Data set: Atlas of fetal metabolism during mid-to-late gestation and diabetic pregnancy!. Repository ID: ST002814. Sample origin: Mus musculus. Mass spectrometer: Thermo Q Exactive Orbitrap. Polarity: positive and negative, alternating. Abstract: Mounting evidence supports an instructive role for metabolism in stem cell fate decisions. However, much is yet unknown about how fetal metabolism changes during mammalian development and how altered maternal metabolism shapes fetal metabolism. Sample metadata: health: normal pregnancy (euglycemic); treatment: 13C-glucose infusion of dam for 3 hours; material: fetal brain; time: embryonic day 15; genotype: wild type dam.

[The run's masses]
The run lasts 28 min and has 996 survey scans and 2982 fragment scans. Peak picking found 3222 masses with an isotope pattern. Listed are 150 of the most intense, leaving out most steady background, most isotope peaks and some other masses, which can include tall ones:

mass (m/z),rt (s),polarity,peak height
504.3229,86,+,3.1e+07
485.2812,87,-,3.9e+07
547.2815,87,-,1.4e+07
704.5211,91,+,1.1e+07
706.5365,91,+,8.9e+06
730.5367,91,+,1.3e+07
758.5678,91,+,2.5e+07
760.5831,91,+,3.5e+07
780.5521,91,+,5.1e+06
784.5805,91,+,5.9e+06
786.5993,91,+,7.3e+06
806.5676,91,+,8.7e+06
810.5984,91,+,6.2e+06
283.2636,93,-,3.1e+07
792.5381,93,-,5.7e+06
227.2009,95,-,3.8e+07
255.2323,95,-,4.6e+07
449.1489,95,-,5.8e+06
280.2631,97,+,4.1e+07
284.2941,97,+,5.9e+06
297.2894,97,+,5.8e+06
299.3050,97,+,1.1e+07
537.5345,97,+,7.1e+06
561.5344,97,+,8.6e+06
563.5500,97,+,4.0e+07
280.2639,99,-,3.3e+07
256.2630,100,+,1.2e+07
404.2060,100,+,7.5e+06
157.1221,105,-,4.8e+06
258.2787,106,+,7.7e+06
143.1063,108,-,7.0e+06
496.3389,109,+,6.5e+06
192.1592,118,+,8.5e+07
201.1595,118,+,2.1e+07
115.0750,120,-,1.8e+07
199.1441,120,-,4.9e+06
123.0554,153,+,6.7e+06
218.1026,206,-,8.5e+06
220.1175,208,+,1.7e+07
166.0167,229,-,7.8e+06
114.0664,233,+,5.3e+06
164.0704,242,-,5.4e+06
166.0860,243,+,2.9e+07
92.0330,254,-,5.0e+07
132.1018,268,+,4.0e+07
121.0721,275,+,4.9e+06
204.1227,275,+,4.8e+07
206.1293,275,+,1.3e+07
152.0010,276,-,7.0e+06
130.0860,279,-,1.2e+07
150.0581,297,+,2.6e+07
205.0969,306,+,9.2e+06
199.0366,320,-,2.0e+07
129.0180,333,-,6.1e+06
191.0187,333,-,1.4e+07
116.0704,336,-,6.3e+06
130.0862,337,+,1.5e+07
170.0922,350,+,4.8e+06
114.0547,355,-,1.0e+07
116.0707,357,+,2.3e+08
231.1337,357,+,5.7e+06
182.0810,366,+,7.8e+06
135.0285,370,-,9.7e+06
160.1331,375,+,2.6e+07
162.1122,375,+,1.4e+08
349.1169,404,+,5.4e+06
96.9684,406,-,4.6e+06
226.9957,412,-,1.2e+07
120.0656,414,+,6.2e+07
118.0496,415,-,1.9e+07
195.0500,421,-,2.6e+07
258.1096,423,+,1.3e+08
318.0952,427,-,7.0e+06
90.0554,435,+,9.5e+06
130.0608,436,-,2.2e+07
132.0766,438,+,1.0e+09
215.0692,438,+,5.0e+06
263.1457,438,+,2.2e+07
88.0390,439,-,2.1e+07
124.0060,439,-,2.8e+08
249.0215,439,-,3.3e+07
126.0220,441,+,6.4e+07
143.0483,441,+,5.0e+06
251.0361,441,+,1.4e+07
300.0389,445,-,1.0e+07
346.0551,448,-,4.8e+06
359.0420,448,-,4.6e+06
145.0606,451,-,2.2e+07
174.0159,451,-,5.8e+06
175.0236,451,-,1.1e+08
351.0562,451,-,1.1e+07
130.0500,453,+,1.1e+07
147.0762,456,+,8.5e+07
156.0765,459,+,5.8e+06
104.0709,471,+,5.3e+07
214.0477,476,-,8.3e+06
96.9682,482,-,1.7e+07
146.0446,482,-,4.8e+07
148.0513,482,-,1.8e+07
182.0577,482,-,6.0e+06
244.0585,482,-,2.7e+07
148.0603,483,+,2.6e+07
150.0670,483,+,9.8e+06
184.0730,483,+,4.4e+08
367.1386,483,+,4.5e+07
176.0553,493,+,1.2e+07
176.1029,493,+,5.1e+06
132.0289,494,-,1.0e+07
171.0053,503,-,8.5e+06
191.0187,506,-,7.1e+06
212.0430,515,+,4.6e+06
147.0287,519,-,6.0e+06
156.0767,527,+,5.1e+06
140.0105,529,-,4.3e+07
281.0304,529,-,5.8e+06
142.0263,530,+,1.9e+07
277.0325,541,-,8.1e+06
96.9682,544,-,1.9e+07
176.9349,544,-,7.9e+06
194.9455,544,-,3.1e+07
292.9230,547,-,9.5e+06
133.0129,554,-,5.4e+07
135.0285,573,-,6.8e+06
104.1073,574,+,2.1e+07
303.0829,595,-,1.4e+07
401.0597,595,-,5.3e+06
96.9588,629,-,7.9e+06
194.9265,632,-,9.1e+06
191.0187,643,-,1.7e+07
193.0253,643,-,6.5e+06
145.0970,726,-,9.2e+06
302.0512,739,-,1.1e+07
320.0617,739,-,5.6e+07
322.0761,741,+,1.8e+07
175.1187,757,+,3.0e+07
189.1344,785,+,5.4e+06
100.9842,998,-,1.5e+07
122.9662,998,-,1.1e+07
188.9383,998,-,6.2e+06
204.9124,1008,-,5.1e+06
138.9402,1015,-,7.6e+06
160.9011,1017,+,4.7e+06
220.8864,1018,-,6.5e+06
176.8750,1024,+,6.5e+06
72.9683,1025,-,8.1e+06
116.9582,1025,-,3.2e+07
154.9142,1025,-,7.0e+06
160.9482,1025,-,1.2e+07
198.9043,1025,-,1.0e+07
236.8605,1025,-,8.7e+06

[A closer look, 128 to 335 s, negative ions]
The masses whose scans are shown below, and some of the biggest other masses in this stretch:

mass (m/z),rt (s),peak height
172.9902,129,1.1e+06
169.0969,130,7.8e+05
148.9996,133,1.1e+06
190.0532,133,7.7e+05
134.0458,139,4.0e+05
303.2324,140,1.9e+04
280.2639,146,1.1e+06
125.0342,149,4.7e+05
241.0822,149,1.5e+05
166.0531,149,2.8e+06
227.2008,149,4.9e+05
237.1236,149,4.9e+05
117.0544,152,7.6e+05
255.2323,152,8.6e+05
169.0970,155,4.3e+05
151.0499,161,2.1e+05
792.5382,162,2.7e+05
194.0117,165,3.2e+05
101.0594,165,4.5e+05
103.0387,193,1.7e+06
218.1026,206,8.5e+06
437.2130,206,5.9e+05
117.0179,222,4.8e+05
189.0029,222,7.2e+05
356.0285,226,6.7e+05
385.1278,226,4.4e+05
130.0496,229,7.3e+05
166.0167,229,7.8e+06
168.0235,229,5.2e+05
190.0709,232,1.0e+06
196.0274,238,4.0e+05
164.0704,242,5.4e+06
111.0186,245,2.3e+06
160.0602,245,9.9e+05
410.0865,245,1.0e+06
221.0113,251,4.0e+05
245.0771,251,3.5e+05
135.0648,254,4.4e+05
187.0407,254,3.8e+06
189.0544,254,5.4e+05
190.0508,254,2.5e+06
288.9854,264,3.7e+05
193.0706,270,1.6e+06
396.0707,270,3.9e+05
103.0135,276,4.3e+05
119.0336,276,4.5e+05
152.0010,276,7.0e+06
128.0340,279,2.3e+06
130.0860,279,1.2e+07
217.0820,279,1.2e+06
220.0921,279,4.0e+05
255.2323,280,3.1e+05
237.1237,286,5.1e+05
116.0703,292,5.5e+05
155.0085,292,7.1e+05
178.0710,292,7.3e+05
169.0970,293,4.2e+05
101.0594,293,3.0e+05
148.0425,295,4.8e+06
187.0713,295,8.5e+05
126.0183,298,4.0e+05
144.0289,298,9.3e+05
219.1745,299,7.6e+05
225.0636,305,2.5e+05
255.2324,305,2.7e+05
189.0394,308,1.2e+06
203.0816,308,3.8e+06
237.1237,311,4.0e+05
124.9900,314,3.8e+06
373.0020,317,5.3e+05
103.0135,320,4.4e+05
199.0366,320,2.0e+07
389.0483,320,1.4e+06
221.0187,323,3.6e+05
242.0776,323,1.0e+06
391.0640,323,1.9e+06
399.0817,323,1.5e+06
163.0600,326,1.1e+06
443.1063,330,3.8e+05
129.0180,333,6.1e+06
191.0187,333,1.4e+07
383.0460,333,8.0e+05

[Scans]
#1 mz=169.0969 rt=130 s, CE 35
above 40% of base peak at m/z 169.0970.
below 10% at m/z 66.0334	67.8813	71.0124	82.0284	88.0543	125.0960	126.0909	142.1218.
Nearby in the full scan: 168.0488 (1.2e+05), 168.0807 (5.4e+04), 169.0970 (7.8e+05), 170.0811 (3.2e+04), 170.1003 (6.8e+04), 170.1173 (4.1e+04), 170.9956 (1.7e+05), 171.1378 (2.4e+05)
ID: Ion formula probably C8H13N2O2-. This spectrum alone may not be enough to confirm it.

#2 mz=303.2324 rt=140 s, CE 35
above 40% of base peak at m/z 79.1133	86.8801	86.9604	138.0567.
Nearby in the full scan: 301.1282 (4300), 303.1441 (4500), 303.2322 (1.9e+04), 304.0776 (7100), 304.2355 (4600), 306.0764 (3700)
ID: Ion formula probably C20H31O2-. Some main peaks are unassigned, so the spectrum may be mixed.

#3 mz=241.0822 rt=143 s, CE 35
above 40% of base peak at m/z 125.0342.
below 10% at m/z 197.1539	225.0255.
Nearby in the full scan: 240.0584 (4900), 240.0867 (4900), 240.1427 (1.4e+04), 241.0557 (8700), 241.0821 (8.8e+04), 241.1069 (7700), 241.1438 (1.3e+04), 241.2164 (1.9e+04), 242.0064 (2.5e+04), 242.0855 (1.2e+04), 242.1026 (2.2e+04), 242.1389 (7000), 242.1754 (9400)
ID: [M-H]- of C10H14N2O5, probably Thymidine, Cc1cn(C2CC(O)C(CO)O2)c(=O)[nH]c1=O.

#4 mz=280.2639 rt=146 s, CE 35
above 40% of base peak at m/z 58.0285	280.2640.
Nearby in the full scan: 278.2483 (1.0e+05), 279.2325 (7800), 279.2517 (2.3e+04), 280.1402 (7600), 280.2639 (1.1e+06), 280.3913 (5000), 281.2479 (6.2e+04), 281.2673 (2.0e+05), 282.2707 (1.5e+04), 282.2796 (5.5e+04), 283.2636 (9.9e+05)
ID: The ion is C18H34NO-. This scan alone may not settle the call.

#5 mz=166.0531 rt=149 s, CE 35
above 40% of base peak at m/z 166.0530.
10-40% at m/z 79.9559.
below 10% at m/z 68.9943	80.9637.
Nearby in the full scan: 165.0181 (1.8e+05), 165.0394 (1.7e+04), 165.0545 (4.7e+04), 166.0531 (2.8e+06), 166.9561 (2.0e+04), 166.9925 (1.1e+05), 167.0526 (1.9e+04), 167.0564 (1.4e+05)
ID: Likely inorganic or metal-containing ion. This scan alone may not settle the call.

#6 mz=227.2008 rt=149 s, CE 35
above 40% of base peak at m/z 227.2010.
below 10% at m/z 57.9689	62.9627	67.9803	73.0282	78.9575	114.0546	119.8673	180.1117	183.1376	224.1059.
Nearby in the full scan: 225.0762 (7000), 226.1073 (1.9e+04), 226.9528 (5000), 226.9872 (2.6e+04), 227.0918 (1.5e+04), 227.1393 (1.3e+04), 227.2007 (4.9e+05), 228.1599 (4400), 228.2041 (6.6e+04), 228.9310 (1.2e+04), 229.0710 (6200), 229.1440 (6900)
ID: Ion formula probably C14H27O2-. This scan alone may not settle the call.

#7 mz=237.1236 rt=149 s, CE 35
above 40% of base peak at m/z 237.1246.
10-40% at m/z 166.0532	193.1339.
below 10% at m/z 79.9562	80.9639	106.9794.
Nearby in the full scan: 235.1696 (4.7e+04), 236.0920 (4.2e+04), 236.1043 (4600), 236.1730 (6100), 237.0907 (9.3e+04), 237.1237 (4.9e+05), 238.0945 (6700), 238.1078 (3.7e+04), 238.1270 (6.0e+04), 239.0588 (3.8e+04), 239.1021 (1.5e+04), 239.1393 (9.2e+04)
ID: Ion formula probably C12H17N2O3-. This scan alone may not settle the call.

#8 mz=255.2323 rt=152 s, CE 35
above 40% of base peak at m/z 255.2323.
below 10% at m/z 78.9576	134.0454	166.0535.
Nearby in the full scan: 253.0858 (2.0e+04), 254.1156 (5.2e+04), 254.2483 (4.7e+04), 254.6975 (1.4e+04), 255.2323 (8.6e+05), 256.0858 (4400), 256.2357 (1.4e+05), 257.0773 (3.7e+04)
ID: Ion formula probably C16H31O2-.

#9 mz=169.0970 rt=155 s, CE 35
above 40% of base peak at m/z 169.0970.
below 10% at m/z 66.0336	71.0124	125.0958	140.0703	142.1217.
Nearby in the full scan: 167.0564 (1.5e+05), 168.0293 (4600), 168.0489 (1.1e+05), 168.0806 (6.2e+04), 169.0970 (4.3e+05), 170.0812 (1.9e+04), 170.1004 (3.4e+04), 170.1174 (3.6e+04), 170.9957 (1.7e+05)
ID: Ion formula probably C8H13N2O2-. This spectrum alone may not be enough to confirm it.

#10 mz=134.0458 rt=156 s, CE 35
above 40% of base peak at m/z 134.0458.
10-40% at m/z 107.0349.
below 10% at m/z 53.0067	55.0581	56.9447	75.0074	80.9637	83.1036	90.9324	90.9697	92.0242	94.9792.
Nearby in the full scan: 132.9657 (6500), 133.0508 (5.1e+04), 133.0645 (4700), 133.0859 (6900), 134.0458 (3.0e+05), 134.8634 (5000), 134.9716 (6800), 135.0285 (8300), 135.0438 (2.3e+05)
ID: The ion is C4H8NO4-. This scan alone may not settle the call.

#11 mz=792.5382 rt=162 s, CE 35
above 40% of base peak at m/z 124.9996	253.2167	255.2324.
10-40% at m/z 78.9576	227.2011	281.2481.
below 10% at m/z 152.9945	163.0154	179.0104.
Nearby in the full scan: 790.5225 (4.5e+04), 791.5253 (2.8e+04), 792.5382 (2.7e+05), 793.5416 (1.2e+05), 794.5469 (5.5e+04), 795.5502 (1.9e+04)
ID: Tentatively CCCCCCCCCCCCCCCC(=O)OCC(COP(=O)(O)OCCNC(=O)OCCOC)OC(=O)CCCCCCCCCCCCCCC or a related isomer (C41H80NO11P, [M-H]-).
Fragment ions:
m/z 281.2481 C18H33O2-
m/z 255.2324 C16H31O2-
m/z 253.2167 C16H29O2-
m/z 227.2011 C14H27O2-

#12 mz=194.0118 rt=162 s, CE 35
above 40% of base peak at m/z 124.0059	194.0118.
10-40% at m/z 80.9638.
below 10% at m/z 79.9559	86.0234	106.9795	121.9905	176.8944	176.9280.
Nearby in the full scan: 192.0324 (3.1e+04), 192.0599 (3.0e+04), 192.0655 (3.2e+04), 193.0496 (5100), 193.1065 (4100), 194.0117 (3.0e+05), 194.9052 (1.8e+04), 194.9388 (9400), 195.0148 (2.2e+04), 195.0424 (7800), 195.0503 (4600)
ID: Ion C5H8NO5S-, likely [M-H]- of C5H9NO5S; structure open.

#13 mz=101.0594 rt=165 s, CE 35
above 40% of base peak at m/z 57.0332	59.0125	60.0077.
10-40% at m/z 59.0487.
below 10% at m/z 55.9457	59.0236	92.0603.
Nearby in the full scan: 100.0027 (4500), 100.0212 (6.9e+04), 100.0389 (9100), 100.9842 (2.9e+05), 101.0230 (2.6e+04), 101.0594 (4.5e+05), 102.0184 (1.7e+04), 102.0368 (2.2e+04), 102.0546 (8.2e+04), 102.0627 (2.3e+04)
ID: Losses from the precursor: C2H2O to 59.0487, C3H6 to 59.0125. No confident formula. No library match.

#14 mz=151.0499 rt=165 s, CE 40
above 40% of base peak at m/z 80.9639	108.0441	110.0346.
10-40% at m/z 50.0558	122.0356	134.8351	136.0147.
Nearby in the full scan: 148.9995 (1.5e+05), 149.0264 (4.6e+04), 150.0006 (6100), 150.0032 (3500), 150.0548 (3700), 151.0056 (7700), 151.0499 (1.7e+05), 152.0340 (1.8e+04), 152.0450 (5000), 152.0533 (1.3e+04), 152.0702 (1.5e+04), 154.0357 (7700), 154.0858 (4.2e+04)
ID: Losses from the precursor: HNCO to 108.0441. Small ions: 122.0356 C5H4N3O-. No confident formula. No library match.

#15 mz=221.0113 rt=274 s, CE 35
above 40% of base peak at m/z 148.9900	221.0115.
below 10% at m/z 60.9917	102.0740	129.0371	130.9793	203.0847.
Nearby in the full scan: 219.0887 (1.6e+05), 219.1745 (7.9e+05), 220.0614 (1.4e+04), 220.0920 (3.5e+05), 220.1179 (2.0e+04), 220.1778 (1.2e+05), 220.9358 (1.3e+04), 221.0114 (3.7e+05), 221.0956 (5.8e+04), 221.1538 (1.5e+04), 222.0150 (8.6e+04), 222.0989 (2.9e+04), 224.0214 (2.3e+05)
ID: Likely metal adduct ion.

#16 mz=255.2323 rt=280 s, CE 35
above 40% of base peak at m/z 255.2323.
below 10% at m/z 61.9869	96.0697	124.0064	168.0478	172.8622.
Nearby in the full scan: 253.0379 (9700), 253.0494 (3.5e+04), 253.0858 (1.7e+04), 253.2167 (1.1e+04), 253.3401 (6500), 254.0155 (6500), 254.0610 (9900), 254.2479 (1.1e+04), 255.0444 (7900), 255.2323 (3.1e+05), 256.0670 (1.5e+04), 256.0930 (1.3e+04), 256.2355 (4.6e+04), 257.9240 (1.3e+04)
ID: The ion is C16H31O2-.

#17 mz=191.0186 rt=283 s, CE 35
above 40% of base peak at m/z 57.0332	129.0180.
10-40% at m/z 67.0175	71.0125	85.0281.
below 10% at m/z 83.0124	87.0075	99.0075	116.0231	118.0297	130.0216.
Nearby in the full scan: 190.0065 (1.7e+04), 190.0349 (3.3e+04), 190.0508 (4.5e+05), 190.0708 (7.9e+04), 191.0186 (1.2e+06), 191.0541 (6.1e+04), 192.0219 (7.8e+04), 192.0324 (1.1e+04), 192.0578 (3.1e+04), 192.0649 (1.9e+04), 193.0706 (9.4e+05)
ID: The ion is C6H7O7-.

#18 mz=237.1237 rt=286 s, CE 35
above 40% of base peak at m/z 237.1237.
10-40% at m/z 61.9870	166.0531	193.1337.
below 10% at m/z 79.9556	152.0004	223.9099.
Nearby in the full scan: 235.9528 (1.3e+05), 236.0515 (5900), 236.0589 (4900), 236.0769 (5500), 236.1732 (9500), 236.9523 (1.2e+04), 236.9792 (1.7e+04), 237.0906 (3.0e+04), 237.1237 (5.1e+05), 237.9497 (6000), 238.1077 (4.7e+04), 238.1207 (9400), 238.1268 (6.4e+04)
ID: Ion formula probably C12H17N2O3-. This scan alone may not settle the call.

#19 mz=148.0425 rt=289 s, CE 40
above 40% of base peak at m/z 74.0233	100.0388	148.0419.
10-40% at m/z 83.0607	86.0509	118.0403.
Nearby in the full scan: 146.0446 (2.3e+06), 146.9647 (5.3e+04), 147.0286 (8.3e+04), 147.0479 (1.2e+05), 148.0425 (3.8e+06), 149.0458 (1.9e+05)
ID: Ion formula probably C5H8NO4-. The selected precursor is its M+2 isotope peak.

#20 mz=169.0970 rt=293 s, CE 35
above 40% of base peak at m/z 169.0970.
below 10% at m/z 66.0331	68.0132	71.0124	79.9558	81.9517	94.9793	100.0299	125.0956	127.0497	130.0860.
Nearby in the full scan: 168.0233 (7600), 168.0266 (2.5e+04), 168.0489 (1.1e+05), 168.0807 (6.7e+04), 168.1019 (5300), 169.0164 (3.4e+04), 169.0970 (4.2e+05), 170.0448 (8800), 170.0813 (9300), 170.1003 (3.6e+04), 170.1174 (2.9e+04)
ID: Ion formula probably C8H13N2O2-. This spectrum alone may not be enough to confirm it.

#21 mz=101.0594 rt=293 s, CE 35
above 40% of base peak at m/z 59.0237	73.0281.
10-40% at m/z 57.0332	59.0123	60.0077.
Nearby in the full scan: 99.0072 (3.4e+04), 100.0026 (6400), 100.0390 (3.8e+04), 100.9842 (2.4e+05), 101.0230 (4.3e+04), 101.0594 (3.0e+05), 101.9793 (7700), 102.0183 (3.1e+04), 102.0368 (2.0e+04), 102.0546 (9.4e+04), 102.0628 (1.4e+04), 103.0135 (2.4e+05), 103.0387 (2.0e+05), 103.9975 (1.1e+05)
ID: Losses from the precursor: C2H4 to 73.0281, C3H6 to 59.0123. No confident formula. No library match.

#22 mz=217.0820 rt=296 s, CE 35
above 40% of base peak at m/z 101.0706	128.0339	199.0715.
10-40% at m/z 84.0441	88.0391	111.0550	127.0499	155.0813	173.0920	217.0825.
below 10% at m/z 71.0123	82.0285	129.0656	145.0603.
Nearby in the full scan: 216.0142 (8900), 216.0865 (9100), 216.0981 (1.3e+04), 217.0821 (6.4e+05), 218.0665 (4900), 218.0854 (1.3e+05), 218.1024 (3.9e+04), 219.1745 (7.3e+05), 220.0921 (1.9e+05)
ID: Losses from the precursor: H2O to 199.0715, CO2 to 173.0920, C5H7NO3 to 88.0391. No confident formula. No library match.

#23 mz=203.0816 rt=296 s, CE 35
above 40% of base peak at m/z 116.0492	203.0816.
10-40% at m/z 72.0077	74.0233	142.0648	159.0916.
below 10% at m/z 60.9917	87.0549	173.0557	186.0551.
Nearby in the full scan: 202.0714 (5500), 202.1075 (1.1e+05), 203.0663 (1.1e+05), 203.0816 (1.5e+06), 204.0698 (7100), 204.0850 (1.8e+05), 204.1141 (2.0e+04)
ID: Ion formula probably C11H11N2O2-. This spectrum alone may not be enough to confirm it.

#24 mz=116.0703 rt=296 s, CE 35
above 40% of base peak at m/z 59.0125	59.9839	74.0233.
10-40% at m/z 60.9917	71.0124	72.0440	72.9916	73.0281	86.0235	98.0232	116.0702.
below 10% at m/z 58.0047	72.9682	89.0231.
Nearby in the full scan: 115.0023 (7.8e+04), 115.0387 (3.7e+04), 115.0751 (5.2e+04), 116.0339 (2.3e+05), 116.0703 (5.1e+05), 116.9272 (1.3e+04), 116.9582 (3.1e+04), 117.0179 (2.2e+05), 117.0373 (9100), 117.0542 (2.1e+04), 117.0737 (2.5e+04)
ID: Losses from the precursor: C3H6 to 74.0233, C2H7N to 71.0124. No confident formula. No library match.

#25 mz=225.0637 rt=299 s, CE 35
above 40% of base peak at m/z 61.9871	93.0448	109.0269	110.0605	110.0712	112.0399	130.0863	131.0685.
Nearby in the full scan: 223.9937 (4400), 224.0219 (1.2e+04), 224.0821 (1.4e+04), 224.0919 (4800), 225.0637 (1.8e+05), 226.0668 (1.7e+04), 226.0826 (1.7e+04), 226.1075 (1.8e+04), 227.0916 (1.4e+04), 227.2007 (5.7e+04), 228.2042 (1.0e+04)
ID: The ion is C11H10N2NaO2-. Another ion of the same compound would help confirm this. Some main peaks are unassigned, so the spectrum may be mixed.

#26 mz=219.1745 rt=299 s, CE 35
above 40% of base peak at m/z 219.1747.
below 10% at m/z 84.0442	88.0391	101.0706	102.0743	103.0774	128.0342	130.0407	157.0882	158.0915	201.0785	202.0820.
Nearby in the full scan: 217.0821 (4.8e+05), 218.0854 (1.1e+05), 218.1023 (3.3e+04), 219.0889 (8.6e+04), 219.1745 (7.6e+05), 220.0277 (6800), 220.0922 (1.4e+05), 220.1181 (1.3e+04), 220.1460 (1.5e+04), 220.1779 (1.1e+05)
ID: Ion formula probably C15H23O-. This scan alone may not settle the call.

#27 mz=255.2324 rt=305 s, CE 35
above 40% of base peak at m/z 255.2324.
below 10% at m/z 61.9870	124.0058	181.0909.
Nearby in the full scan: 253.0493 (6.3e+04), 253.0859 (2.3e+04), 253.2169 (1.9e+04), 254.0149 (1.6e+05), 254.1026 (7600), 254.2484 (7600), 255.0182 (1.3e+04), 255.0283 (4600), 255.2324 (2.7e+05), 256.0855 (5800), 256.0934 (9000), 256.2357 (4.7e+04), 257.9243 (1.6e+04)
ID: The ion is C16H31O2-.

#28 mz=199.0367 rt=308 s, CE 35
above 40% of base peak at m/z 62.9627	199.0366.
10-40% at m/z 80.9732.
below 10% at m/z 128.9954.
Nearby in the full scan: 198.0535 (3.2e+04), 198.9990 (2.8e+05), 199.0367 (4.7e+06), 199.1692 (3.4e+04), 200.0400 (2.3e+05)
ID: Ion formula probably C5H12O6P-.

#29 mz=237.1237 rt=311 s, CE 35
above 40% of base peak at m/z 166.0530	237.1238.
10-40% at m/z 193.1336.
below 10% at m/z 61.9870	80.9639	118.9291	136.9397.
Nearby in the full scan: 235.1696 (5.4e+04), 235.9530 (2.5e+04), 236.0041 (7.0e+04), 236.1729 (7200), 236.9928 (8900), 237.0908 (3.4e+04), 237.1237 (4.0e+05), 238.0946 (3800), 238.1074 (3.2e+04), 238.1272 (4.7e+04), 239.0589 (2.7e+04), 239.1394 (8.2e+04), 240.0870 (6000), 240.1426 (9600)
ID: Ion formula probably C12H17N2O3-. This scan alone may not settle the call.

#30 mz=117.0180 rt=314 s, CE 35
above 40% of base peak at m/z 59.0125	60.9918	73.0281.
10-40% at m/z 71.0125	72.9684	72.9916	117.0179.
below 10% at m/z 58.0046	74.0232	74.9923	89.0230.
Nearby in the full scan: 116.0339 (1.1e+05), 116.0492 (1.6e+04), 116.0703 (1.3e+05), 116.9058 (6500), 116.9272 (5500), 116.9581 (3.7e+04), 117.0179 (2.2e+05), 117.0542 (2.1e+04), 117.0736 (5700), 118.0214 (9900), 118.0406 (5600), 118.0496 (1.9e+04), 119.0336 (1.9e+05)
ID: Losses from the precursor: CO2 to 73.0281, CH2O2 to 71.0125. No confident formula. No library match.

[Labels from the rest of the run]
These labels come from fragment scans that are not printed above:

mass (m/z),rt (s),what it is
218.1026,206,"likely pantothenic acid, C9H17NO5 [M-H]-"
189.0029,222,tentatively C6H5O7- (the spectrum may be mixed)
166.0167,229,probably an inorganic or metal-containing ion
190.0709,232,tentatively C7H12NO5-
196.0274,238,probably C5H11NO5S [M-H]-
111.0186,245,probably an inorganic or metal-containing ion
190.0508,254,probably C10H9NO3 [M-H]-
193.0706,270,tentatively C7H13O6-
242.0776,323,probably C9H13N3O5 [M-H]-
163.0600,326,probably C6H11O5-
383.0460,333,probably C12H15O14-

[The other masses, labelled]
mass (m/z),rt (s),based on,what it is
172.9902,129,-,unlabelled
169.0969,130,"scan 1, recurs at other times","tentatively C8H13N2O2- (perhaps background, or a peak's tail)"
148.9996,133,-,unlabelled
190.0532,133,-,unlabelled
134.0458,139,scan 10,probably C4H8NO4-
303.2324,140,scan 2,tentatively C20H31O2- (the spectrum may be mixed)
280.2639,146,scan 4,probably C18H34NO-
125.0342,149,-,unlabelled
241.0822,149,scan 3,"likely Thymidine, C10H14N2O5 [M-H]-"
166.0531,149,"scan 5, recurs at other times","probably an inorganic or metal-containing ion (perhaps background, or a peak's tail)"
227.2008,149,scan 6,tentatively C14H27O2-
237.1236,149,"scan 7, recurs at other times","tentatively C12H17N2O3- (perhaps background, or a peak's tail)"
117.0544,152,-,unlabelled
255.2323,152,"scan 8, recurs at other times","tentatively C16H31O2- (perhaps background, or a peak's tail)"
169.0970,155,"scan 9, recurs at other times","tentatively C8H13N2O2- (perhaps background, or a peak's tail)"
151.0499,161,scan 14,unlabelled
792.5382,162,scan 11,"tentatively CCCCCCCCCCCCCCCC(=O)OCC(COP(=O)(O)OCCNC(=O)OCCOC)OC(=O)CCCCCCCCCCCCCCC or an isomer, C41H80NO11P [M-H]-"
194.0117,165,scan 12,probably C5H9NO5S [M-H]-
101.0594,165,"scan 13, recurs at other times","unlabelled (perhaps background, or a peak's tail)"
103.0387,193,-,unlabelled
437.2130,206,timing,probably [2M-H]- of the molecule that gives 218.1026 (likely pantothenic acid)
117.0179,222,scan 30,unlabelled
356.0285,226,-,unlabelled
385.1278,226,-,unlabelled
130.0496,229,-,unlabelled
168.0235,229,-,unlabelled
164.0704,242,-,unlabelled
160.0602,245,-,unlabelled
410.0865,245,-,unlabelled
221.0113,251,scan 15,probably a metal adduct ion
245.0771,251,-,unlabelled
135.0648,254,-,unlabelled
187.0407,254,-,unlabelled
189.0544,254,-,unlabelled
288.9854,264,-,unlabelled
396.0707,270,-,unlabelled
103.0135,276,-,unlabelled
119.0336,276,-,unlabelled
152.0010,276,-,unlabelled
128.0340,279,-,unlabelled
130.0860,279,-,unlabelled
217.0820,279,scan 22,unlabelled
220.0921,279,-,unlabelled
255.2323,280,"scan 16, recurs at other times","probably C16H31O2- (perhaps background, or a peak's tail)"
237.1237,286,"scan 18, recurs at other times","tentatively C12H17N2O3- (perhaps background, or a peak's tail)"
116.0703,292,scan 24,unlabelled
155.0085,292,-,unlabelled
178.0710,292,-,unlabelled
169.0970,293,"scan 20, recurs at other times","tentatively C8H13N2O2- (perhaps background, or a peak's tail)"
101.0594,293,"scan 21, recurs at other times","unlabelled (perhaps background, or a peak's tail)"
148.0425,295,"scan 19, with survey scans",probably an isotope peak of 146.0446
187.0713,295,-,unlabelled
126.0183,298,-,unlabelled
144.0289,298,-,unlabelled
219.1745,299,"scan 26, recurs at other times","tentatively C15H23O- (perhaps background, or a peak's tail)"
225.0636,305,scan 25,probably C11H10N2NaO2- (the spectrum may be mixed)
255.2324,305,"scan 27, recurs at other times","probably C16H31O2- (perhaps background, or a peak's tail)"
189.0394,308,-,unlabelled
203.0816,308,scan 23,tentatively C11H11N2O2-
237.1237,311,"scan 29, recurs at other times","tentatively C12H17N2O3- (perhaps background, or a peak's tail)"
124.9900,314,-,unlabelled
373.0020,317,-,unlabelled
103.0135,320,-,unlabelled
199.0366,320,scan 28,"tentatively C5H12O6P-, which with 221.0187 and 399.0817 fits [M-H]- of C5H13O6P"
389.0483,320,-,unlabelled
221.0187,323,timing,probably [M+Na-2H]- of the molecule that gives 199.0366 (tentatively C5H13O6P)
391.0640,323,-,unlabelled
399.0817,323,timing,probably [2M-H]- of the molecule that gives 199.0366 (tentatively C5H13O6P)
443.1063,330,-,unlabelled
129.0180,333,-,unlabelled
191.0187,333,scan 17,probably C6H7O7-

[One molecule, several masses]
- At 206 s, 2 masses probably come from one molecule, likely pantothenic acid (C9H17NO5): 218.1026 [M-H]- and 437.2130 [2M-H]-.
- At 320 s, 3 masses probably come from one molecule, C5H13O6P: 199.0366 [M-H]-, 221.0187 [M+Na-2H]- and 399.0817 [2M-H]-.